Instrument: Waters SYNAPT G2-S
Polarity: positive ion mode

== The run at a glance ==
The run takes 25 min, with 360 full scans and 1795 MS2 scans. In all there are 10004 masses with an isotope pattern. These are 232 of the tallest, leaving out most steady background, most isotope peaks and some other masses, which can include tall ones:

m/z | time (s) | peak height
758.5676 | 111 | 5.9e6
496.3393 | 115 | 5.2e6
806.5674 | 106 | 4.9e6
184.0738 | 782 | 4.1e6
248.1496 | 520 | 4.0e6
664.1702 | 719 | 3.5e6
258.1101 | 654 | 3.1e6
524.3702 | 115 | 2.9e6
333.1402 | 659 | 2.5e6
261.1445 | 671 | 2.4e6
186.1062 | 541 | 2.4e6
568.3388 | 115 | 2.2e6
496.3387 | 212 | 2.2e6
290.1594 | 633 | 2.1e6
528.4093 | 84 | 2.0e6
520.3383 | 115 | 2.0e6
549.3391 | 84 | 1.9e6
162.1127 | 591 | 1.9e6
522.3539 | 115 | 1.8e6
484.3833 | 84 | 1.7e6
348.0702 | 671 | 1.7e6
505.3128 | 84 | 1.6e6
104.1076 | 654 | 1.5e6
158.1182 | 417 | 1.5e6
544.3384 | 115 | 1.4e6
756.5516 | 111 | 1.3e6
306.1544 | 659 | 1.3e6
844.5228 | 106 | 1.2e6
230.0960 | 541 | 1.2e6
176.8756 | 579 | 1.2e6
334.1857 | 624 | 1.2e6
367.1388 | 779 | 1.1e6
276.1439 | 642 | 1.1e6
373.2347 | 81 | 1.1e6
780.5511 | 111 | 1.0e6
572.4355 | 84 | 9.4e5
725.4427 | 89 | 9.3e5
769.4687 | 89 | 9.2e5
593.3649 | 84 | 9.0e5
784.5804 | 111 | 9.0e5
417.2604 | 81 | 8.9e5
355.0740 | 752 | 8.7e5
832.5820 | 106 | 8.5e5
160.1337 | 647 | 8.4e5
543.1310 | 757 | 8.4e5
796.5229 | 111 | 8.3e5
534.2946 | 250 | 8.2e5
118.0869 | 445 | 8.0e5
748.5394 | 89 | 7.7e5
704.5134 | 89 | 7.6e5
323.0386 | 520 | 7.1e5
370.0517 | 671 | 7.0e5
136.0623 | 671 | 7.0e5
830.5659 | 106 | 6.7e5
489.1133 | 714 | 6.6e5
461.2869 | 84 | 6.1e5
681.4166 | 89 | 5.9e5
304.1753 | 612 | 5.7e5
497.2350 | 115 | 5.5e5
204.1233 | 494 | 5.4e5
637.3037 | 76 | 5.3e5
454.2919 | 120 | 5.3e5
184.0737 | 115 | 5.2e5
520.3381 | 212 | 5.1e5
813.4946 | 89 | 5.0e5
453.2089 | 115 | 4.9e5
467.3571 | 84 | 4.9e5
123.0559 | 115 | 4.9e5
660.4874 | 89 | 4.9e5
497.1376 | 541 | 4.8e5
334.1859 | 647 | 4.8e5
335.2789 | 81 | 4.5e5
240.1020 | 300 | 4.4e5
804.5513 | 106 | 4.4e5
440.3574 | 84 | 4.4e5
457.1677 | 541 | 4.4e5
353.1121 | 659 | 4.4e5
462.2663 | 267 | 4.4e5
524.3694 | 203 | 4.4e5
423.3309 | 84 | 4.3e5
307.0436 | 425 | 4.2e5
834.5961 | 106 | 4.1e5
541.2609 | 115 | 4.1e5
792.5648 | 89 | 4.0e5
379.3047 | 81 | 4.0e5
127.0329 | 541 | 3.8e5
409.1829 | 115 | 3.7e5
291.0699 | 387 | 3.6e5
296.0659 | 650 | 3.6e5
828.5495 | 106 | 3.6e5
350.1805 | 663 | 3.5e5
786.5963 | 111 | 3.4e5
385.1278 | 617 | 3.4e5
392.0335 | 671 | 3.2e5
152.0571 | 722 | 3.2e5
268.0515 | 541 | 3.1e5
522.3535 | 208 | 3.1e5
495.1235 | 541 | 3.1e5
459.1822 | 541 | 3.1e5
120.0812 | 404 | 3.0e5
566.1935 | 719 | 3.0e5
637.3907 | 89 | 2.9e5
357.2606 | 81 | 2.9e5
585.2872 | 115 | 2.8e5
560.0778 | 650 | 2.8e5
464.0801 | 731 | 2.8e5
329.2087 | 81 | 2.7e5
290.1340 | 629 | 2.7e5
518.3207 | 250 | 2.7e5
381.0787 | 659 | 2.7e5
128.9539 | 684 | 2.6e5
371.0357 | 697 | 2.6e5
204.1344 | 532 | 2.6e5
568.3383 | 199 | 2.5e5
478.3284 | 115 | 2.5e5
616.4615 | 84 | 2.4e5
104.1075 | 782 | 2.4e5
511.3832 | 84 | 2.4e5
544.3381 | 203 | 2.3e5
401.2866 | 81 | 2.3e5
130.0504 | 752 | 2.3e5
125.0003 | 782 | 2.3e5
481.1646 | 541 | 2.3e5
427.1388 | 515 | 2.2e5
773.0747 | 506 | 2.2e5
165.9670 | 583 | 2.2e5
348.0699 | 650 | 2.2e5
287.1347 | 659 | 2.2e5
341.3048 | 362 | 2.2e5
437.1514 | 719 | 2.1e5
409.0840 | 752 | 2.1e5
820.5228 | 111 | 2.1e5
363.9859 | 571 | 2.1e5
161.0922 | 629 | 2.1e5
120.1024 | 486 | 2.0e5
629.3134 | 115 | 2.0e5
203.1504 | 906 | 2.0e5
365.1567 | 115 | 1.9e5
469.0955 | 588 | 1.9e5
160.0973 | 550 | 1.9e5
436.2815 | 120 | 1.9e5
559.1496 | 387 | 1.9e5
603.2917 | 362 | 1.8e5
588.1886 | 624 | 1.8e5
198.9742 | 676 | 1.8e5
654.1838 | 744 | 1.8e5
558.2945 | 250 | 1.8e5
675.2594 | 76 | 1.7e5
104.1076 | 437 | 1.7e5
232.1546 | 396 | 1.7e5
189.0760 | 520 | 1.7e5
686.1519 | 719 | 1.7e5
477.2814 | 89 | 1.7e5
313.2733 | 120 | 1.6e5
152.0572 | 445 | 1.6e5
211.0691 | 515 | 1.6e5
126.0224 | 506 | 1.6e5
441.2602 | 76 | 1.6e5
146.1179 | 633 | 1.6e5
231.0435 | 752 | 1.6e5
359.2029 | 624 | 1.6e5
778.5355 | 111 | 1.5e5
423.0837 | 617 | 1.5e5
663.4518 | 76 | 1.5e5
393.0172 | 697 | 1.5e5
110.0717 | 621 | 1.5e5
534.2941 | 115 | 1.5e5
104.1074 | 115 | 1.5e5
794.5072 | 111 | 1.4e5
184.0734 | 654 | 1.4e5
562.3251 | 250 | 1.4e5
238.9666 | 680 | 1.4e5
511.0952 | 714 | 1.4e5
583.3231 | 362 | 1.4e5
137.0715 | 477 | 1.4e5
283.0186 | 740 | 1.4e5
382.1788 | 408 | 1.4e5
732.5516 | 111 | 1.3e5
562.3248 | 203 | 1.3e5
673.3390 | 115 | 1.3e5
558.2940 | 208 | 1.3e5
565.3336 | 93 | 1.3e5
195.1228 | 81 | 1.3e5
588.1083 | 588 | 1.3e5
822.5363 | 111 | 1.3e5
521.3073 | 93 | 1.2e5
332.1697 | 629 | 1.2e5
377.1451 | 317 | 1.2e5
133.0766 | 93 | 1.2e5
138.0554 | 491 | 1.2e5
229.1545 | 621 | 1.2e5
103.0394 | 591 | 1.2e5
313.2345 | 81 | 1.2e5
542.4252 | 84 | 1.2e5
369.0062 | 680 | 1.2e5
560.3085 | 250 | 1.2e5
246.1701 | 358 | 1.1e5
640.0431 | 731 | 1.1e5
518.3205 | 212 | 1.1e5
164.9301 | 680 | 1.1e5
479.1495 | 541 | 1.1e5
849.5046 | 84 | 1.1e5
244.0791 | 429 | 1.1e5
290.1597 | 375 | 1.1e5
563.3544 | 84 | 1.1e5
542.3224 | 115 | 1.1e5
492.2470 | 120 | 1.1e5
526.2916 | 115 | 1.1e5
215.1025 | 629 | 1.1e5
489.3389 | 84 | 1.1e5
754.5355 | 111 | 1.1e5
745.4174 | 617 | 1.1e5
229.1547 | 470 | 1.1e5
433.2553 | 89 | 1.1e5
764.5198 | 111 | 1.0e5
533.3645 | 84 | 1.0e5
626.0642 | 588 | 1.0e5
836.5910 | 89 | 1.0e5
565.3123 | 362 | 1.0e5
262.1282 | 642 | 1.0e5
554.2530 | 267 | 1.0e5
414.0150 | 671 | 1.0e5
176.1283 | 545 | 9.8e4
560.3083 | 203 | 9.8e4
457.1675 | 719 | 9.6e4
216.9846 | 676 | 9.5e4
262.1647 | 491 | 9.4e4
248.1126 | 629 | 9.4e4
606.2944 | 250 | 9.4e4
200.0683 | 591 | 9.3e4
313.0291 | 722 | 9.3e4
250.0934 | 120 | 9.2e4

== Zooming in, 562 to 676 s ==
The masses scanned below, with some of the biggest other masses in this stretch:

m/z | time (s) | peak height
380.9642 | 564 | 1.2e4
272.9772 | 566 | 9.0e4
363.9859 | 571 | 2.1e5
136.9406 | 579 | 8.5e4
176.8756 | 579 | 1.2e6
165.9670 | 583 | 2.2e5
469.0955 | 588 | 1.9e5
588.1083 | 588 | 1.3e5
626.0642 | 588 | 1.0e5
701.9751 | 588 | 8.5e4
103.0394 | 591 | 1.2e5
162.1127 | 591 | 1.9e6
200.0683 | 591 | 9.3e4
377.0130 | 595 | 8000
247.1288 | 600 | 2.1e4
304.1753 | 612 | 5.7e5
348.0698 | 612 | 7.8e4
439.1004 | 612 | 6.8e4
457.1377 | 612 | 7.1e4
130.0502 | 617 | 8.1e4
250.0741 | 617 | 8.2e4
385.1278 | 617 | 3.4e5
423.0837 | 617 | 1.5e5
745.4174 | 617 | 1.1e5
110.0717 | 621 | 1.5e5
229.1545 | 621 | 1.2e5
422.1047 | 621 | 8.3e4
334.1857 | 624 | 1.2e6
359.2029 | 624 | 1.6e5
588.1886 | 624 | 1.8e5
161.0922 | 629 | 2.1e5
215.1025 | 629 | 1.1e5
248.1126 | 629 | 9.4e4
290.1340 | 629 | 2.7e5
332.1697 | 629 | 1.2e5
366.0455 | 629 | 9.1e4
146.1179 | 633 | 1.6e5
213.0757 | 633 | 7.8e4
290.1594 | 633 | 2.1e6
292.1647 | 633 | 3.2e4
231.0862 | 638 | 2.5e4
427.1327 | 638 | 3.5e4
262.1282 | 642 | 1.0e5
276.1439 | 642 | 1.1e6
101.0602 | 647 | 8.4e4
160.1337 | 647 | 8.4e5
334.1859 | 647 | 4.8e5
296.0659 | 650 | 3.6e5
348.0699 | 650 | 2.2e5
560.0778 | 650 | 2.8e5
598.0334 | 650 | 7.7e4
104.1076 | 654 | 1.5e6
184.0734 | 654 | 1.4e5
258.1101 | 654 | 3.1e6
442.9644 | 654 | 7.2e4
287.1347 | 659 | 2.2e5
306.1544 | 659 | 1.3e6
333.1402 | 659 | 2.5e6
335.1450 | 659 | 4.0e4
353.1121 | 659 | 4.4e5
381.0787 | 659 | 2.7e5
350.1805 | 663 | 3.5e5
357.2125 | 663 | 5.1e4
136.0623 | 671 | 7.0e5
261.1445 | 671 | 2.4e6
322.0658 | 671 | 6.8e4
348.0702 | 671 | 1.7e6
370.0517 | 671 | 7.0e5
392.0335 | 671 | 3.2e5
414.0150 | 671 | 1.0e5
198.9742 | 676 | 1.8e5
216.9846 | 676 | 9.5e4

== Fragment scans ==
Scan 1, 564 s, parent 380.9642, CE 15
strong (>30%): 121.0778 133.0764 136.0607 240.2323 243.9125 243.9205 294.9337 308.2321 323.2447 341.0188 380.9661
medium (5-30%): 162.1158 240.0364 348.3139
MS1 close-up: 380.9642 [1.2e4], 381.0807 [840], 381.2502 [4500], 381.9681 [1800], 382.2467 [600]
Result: By mass alone: 133.0764 C8H9N2+. Formula: undetermined. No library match.

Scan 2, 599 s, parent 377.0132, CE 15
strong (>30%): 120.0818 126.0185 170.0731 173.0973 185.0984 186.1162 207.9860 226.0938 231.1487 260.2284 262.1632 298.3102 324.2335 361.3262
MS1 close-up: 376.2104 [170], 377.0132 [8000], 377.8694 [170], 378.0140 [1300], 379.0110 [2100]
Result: By mass alone: 126.0185 C5H4NO3+, 120.0818 C8H10N+. Formula: undetermined. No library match.

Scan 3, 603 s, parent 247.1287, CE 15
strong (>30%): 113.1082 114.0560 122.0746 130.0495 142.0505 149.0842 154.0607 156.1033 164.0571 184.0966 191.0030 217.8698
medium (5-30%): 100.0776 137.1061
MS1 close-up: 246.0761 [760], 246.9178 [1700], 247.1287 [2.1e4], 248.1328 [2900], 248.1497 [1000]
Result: By mass alone: 156.1033 C8H14NO2+, 142.0505 C6H8NO3+, 130.0495 C5H8NO3+, 114.0560 C5H8NO2+, 113.1082 C6H13N2+. Formula: undetermined. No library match.

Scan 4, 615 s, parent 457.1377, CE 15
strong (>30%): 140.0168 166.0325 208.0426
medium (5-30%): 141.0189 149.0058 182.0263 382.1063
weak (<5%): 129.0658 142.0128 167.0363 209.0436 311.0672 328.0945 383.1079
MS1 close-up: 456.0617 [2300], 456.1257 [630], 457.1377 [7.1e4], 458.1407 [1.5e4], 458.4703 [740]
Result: Ion C18H25N4O8S+, likely [M+H]+ of C18H24N4O8S; structure open. Confidence 1.00.
Candidates for C18H24N4O8S [M+H]+, with the chance of each: 52% acetaminophen glutathione conjugate, CC(=O)Nc1ccc(O)c(SCC(NC(=O)CCC(N)C(=O)O)C(=O)NCC(=O)O)c1; 48% other
Peak formulas, by exact mass: 129.0658 C5H9N2O2+; 140.0168 C6H6NOS+; 149.0058 C8H5OS+; 166.0325 C8H8NOS+; 208.0426 C10H10NO2S+; 328.0945 C16H14N3O5+; 382.1063 C16H20N3O6S+

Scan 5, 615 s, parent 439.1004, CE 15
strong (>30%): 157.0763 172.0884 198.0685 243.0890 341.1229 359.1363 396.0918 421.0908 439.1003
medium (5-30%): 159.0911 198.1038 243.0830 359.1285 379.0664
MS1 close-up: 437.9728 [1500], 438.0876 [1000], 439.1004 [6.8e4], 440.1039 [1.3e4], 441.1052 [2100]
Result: Mass differences fit H2O to 421.0908, HPO3 to 359.1363. Candidate ion formulas, none certain: C17H20N4O8P+, score 0.81. If right, neutral C17H19N4O8P, [M+H]+. Under C17H20N4O8P+: peaks explained: 421.0908 C17H18N4O7P+, 359.1363 C17H19N4O5+, 198.1038 C12H12N3+, 157.0763 C10H9N2+. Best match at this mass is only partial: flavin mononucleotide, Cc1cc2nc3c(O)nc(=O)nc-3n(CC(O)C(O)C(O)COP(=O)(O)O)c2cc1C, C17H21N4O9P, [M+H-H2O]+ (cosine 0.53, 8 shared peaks).

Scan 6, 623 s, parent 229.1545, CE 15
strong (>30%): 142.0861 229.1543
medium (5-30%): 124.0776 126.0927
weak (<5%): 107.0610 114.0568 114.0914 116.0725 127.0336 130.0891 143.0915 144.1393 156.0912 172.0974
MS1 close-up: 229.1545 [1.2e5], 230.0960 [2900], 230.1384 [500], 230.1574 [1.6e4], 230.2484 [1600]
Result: Ion formula C11H21N2O3+; adduct and structure open. Confidence 0.99.
Candidates, with the chance of each: 41% Tmap, CC(C(=O)N1CCCC1C(=O)[O-])[N+](C)(C)C as [M]+; 3% C[N+](C)(C)CCC(=O)N1CCCC1C(=O)O as [M]+ (in silico); 56% other
Peak formulas, by exact mass: 114.0914 C6H12NO+; 126.0927 C7H12NO+; 142.0861 C7H12NO2+; 229.1543 precursor

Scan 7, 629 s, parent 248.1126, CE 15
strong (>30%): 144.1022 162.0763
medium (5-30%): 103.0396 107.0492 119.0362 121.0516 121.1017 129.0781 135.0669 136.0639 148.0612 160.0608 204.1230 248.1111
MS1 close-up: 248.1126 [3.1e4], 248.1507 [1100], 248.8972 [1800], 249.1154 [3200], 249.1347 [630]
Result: [M+H]+ of C10H17NO6; best candidate, uncertain: Malonylcarnitine, C[N+](C)(C)CC(CC(=O)[O-])OC(=O)CC(=O)O. Confidence 0.58.
Candidates for C10H17NO6 [M+H]+, with the chance of each: 58% Malonylcarnitine, C[N+](C)(C)CC(CC(=O)[O-])OC(=O)CC(=O)O; 42% other
Peak formulas, by exact mass: 103.0396 C4H7O3+; 107.0492 C7H7O+; 121.1017 C9H13+; 144.1022 C7H14NO2+; 148.0612 C5H10NO4+; 160.0608 C6H10NO4+; 162.0763 C6H12NO4+; 204.1230 C9H18NO4+; 248.1111 precursor

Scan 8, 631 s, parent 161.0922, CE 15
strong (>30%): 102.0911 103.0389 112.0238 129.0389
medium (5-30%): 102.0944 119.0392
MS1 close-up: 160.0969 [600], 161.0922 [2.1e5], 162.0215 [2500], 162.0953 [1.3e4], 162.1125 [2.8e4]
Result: Tentative composition C6H13N2O3+. Confidence 0.51.
Peak formulas, by exact mass: 102.0911 C5H12NO+; 103.0389 C4H7O3+

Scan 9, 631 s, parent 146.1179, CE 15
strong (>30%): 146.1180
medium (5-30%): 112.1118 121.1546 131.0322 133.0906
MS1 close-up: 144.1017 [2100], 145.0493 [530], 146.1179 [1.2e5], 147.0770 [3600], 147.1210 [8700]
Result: Tentative composition C7H16NO2+. A better scan would help confirm this.

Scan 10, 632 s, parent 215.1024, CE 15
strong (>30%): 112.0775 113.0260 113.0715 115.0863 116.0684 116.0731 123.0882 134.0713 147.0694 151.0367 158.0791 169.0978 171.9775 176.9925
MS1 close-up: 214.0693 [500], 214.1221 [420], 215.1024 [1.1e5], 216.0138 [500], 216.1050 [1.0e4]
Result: Tentative composition C9H15N2O4+. Much of the strong signal is not assigned to this ion.

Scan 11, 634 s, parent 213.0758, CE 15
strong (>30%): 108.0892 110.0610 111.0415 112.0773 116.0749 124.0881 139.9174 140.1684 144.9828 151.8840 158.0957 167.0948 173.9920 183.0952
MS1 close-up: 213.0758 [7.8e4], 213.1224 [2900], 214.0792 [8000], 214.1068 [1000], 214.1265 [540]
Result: By mass alone: 110.0610 C6H8NO+. Formula: undetermined. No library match.

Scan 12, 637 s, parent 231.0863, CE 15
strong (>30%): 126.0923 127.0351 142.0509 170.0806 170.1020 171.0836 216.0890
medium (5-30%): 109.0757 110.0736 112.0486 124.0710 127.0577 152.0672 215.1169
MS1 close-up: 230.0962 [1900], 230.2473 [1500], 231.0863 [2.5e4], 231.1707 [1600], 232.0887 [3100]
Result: Tentative composition C10H15O6+. Another ion of the same compound would help confirm this. Much of the strong signal is not assigned to this ion.

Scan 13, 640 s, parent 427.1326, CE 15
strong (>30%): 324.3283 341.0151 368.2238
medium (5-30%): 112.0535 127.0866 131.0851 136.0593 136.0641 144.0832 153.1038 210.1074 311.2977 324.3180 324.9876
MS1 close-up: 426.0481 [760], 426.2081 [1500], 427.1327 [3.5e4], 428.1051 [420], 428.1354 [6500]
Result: By mass alone: 131.0851 C10H11+. Formula: undetermined. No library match.

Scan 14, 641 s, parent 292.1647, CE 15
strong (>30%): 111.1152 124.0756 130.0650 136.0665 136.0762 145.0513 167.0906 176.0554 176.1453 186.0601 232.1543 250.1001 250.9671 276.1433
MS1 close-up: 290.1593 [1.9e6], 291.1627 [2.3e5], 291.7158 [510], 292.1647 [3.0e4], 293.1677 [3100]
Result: By mass alone: 136.0762 C8H10NO+, 130.0650 C9H8N+. Formula: undetermined. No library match.

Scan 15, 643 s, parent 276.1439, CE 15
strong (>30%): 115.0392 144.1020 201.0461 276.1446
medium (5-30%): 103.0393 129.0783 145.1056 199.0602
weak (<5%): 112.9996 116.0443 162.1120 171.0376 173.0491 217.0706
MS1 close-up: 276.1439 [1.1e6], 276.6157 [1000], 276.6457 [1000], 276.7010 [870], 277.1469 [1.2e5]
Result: Tentatively the lipid CAR 5:1;O2 (C12H21NO6, [M+H]+). Confidence 0.57.
Peak formulas, by exact mass: 103.0393 C4H7O3+; 115.0392 C5H7O3+; 144.1020 C7H14NO2+; 199.0602 C9H11O5+; 276.1446 precursor

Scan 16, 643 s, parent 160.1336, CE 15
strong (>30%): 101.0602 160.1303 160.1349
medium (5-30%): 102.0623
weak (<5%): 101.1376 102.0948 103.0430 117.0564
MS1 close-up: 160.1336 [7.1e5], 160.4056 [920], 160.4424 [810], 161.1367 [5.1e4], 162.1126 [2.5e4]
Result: Ion formula C8H18NO2+; adduct and structure open. A better scan would help confirm this. Confidence 0.91.
Peak formulas, by exact mass: 101.0602 C5H9O2+; 160.1349 precursor

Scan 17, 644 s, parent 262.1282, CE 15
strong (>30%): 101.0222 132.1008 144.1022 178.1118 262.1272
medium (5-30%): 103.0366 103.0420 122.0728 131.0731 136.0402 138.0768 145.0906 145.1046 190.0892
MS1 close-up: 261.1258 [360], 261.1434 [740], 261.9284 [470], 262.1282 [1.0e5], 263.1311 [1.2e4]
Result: Formula: undetermined. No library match.

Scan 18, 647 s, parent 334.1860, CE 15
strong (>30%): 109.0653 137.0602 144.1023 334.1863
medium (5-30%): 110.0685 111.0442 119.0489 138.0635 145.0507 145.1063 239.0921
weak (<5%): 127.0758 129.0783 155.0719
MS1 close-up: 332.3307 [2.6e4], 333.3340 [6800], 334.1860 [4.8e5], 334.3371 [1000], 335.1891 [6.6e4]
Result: Tentatively the lipid CAR 8:1;O3 (C15H27NO7, [M+H]+). Confidence 0.66.
Peak formulas, by exact mass: 109.0653 C7H9O+; 111.0442 C6H7O2+; 119.0489 C8H7O+; 137.0602 C8H9O2+; 144.1023 C7H14NO2+; 145.0507 C6H9O4+; 239.0921 C12H15O5+; 334.1863 precursor

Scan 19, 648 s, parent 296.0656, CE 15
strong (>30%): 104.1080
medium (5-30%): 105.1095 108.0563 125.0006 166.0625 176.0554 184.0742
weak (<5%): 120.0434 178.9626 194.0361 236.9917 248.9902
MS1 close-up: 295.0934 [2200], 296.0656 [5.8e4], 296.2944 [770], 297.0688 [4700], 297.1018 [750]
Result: [M+K]+ of C8H20NO6P; best candidate, uncertain: Glycero-3-phosphocholine, C[N+](C)(C)CCOP(=O)([O-])OCC(O)CO. Confidence 0.62.
Candidates for C8H20NO6P [M+K]+, with the chance of each: 62% Glycero-3-phosphocholine, C[N+](C)(C)CCOP(=O)([O-])OCC(O)CO; 38% other
Peak formulas, by exact mass: 104.1080 C5H14NO+

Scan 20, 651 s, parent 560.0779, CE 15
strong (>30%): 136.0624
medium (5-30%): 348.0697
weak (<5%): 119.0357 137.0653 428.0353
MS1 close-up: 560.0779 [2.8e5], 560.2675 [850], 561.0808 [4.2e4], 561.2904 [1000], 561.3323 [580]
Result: Adenosine 5'-diphosphoribose, Nc1ncnc2c1ncn2C1OC(COP(=O)(O)OP(=O)(O)OCC(O)C(O)C(O)C=O)C(O)C1O or a close isomer (C15H23N5O14P2, [M+H]+). Confidence 0.99.
Candidates for C15H23N5O14P2 [M+H]+, with the chance of each: 13% Adenosine 5'-diphosphoribose, Nc1ncnc2c1ncn2C1OC(COP(=O)(O)OP(=O)(O)OCC2OC(O)C(O)C2O)C(O)C1O; 87% other
Peak formulas, by exact mass: 136.0624 C5H6N5+

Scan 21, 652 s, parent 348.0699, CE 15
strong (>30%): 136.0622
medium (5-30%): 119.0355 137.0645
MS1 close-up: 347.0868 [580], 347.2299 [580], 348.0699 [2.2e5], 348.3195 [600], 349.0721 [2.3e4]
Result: [M+H]+ of C10H14N5O7P; probably adenosine 5'-monophosphate, Nc1ncnc2c1ncn2C1OC(COP(=O)(O)O)C(O)C1O or a near isomer. Confidence 0.84.
Candidates for C10H14N5O7P [M+H]+, with the chance of each: 30% adenosine 5'-monophosphate, Nc1ncnc2c1ncn2C1OC(COP(=O)(O)O)C(O)C1O; 5% 3'-AMP, Nc1ncnc2c1ncn2C1OC(CO)C(OP(=O)(O)O)C1O; 4% 2'-Adenylic acid, Nc1ncnc2c1ncn2C1OC(CO)C(O)C1OP(=O)(O)O; 61% other
Peak formulas, by exact mass: 119.0355 C5H3N4+; 136.0622 C5H6N5+

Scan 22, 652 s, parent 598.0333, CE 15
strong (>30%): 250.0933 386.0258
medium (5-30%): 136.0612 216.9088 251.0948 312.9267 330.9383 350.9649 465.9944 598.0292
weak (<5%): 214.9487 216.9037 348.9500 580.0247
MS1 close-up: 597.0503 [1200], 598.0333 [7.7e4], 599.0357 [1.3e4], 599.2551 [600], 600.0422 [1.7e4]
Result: Appears at about the same time as scan 20, and the two masses fit one molecule, C15H23N5O14P2, as [M+H]+ there and [M+K]+ here. That would make the ion C15H23KN5O14P2+.
Candidates for C15H23N5O14P2 [M+K]+, with the chance of each: 10% Adenosine 5'-diphosphoribose, Nc1ncnc2c1ncn2C1OC(COP(=O)(O)OP(=O)(O)OCC2OC(O)C(O)C2O)C(O)C1O; 90% other
Peak formulas, by exact mass: 136.0612 C4H10NO4+; 465.9944 C10H15KN5O10P2+

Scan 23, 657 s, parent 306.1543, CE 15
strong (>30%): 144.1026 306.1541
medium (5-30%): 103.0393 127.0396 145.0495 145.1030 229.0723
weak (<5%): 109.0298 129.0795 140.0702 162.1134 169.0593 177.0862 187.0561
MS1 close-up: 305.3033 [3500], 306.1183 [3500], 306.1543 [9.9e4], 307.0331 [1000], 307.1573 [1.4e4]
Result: Tentatively the lipid CAR 6:1;O3 (C13H23NO7, [M+H]+). Confidence 0.55.
Peak formulas, by exact mass: 103.0393 C4H7O3+; 127.0396 C6H7O3+; 144.1026 C7H14NO2+; 145.0495 C6H9O4+; 162.1134 C7H16NO3+; 229.0723 C10H13O6+; 306.1541 precursor

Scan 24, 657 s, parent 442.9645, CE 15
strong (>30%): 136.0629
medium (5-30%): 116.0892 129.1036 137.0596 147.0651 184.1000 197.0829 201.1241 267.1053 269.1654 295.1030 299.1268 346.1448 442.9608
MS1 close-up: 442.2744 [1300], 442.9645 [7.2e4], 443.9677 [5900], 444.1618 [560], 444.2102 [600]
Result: Tentative composition C9H14KN2O12P2+. A better scan would help confirm this.

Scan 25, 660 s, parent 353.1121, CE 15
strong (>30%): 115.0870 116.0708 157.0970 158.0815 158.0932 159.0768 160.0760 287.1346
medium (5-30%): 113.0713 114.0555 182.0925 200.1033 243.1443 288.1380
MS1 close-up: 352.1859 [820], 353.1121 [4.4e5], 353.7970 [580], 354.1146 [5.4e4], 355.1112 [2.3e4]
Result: By mass alone: 159.0768 C6H11N2O3+, 116.0708 C5H10NO2+, 115.0870 C5H11N2O+, 114.0555 C5H8NO2+, 113.0713 C5H9N2O+. Candidate ion formulas, none certain: C11H21N4O7S+, score 0.32. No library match.

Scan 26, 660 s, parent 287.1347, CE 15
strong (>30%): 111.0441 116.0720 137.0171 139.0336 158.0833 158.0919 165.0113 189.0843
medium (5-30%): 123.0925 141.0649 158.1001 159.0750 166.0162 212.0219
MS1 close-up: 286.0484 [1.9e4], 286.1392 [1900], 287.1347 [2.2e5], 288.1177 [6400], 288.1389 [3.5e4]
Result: By mass alone: 123.0925 C7H11N2+. Formula: undetermined. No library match.

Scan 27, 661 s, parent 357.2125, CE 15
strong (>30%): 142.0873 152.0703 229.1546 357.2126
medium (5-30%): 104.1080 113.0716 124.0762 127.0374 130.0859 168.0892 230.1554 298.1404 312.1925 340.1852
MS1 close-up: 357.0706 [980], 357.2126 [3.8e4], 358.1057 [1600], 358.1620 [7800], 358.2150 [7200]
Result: Tentative composition C16H29N4O5+. Confidence 0.80.
Peak formulas, by exact mass: 104.1080 C5H14NO+; 113.0716 C5H9N2O+; 124.0762 C7H10NO+; 127.0374 C4H5N3O2+•; 130.0859 C6H12NO2+; 142.0873 C7H12NO2+; 152.0703 C8H10NO2+; 168.0892 C8H12N2O2+•; 229.1546 C11H21N2O3+; 298.1404 C13H20N3O5+; 312.1925 C15H26N3O4+; 357.2126 precursor

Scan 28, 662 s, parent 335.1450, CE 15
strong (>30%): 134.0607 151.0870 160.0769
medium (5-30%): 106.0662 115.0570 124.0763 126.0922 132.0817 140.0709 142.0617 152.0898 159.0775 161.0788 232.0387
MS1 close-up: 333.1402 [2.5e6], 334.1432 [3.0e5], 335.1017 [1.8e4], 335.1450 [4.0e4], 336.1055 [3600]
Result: By mass alone: 132.0817 C9H10N+, 126.0922 C7H12NO+, 124.0763 C7H10NO+, 106.0662 C7H8N+. Formula: undetermined. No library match.

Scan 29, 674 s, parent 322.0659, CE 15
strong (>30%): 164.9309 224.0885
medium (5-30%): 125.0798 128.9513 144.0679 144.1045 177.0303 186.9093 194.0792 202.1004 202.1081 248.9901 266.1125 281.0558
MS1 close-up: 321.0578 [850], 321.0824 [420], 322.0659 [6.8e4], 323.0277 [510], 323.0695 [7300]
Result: Ion C9H18NNaO8P+, likely [M+Na]+ of C9H18NO8P; structure open. Much of the strong signal is not assigned to this ion.

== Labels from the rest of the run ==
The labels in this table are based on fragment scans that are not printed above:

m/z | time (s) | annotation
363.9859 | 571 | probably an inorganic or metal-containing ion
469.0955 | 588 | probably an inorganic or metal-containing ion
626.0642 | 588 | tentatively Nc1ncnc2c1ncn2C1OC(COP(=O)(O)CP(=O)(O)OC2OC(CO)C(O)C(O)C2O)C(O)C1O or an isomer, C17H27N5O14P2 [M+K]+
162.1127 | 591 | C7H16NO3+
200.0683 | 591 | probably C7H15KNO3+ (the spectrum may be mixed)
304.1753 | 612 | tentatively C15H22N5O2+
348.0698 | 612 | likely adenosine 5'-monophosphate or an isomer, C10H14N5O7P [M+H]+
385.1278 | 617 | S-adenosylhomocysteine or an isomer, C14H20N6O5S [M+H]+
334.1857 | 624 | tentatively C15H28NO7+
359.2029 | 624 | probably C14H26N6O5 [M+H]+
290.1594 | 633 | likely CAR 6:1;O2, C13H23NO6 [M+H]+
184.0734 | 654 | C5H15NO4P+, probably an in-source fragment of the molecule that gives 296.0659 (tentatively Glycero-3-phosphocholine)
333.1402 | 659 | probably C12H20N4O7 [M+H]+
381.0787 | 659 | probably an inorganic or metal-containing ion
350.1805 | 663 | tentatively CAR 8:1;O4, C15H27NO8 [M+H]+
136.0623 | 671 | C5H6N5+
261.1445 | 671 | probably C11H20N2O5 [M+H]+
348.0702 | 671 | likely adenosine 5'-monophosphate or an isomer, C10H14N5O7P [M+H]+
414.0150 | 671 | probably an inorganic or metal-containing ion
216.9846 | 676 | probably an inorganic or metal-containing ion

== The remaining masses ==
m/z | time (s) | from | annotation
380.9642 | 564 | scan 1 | unknown
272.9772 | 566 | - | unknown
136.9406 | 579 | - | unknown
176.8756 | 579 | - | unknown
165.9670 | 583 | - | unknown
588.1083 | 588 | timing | probably [M+H]+ of the molecule that gives 626.0642 (C17H27N5O14P2)
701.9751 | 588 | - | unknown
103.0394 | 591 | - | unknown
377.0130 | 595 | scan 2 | unknown
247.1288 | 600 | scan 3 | unknown
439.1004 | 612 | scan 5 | unknown
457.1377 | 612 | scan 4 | probably C18H24N4O8S [M+H]+
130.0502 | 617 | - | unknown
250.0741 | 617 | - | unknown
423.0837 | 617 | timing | probably [M+K]+ of the molecule that gives 385.1278 (S-adenosylhomocysteine or an isomer)
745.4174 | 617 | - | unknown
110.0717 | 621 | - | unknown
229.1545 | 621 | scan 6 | C11H21N2O3+
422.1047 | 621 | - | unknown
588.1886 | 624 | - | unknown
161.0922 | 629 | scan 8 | tentatively C6H13N2O3+
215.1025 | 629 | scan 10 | tentatively C9H15N2O4+ (the spectrum may be mixed)
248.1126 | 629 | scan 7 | tentatively Malonylcarnitine, C10H17NO6 [M+H]+
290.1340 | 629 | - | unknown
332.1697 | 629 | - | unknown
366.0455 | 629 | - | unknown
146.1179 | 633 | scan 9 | tentatively C7H16NO2+
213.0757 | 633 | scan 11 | unknown
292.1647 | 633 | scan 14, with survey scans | probably an isotope peak of 290.1594
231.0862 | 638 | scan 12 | tentatively C10H15O6+ (the spectrum may be mixed)
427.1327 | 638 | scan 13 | unknown
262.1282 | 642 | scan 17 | unknown
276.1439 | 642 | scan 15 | tentatively CAR 5:1;O2, C12H21NO6 [M+H]+
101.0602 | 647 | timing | probably an in-source fragment of the molecule that gives 160.1337 (C8H18NO2+)
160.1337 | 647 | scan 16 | probably C8H18NO2+
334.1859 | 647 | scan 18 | tentatively CAR 8:1;O3, C15H27NO7 [M+H]+
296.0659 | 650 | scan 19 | tentatively Glycero-3-phosphocholine, C8H20NO6P [M+K]+
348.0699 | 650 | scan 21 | likely adenosine 5'-monophosphate or an isomer, C10H14N5O7P [M+H]+
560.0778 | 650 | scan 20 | Adenosine 5'-diphosphoribose or an isomer, C15H23N5O14P2 [M+H]+
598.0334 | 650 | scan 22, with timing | probably [M+K]+ of the molecule that gives 560.0778 (Adenosine 5'-diphosphoribose or an isomer)
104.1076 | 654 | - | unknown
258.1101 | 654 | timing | probably [M+H]+ of the molecule that gives 296.0659 (tentatively Glycero-3-phosphocholine)
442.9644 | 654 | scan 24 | tentatively C9H14KN2O12P2+
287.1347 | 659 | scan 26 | unknown
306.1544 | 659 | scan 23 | tentatively CAR 6:1;O3, C13H23NO7 [M+H]+
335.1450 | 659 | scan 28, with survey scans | probably an isotope peak of 333.1402
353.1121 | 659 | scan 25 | unknown
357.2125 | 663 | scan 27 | tentatively C16H29N4O5+
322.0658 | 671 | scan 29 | probably C9H18NO8P [M+Na]+ (the spectrum may be mixed)
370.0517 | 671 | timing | probably [M+Na]+ of the molecule that gives 348.0702 (likely adenosine 5'-monophosphate or an isomer)
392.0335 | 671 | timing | probably [M+2Na-H]+ of the molecule that gives 348.0702 (likely adenosine 5'-monophosphate or an isomer)
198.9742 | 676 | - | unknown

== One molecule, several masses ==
- At 588 s, 2 masses probably come from one molecule, tentatively Nc1ncnc2c1ncn2C1OC(COP(=O)(O)CP(=O)(O)OC2OC(CO)C(O)C(O)C2O)C(O)C1O or an isomer (C17H27N5O14P2): 626.0642 [M+K]+ and 588.1083 [M+H]+.
- At 617 s, 2 masses probably come from one molecule, S-adenosylhomocysteine or an isomer (C14H20N6O5S): 385.1278 [M+H]+ and 423.0837 [M+K]+.
- At 650 s, 2 masses probably come from one molecule, Adenosine 5'-diphosphoribose or an isomer (C15H23N5O14P2): 560.0778 [M+H]+ and 598.0334 [M+K]+.
- At 650 s, 3 masses probably come from one molecule, tentatively Glycero-3-phosphocholine (C8H20NO6P): 296.0659 [M+K]+, 258.1101 [M+H]+ and 184.0734 fragment.
- At 671 s, 3 masses probably come from one molecule, likely adenosine 5'-monophosphate or an isomer (C10H14N5O7P): 348.0702 [M+H]+, 370.0517 [M+Na]+ and 392.0335 [M+2Na-H]+.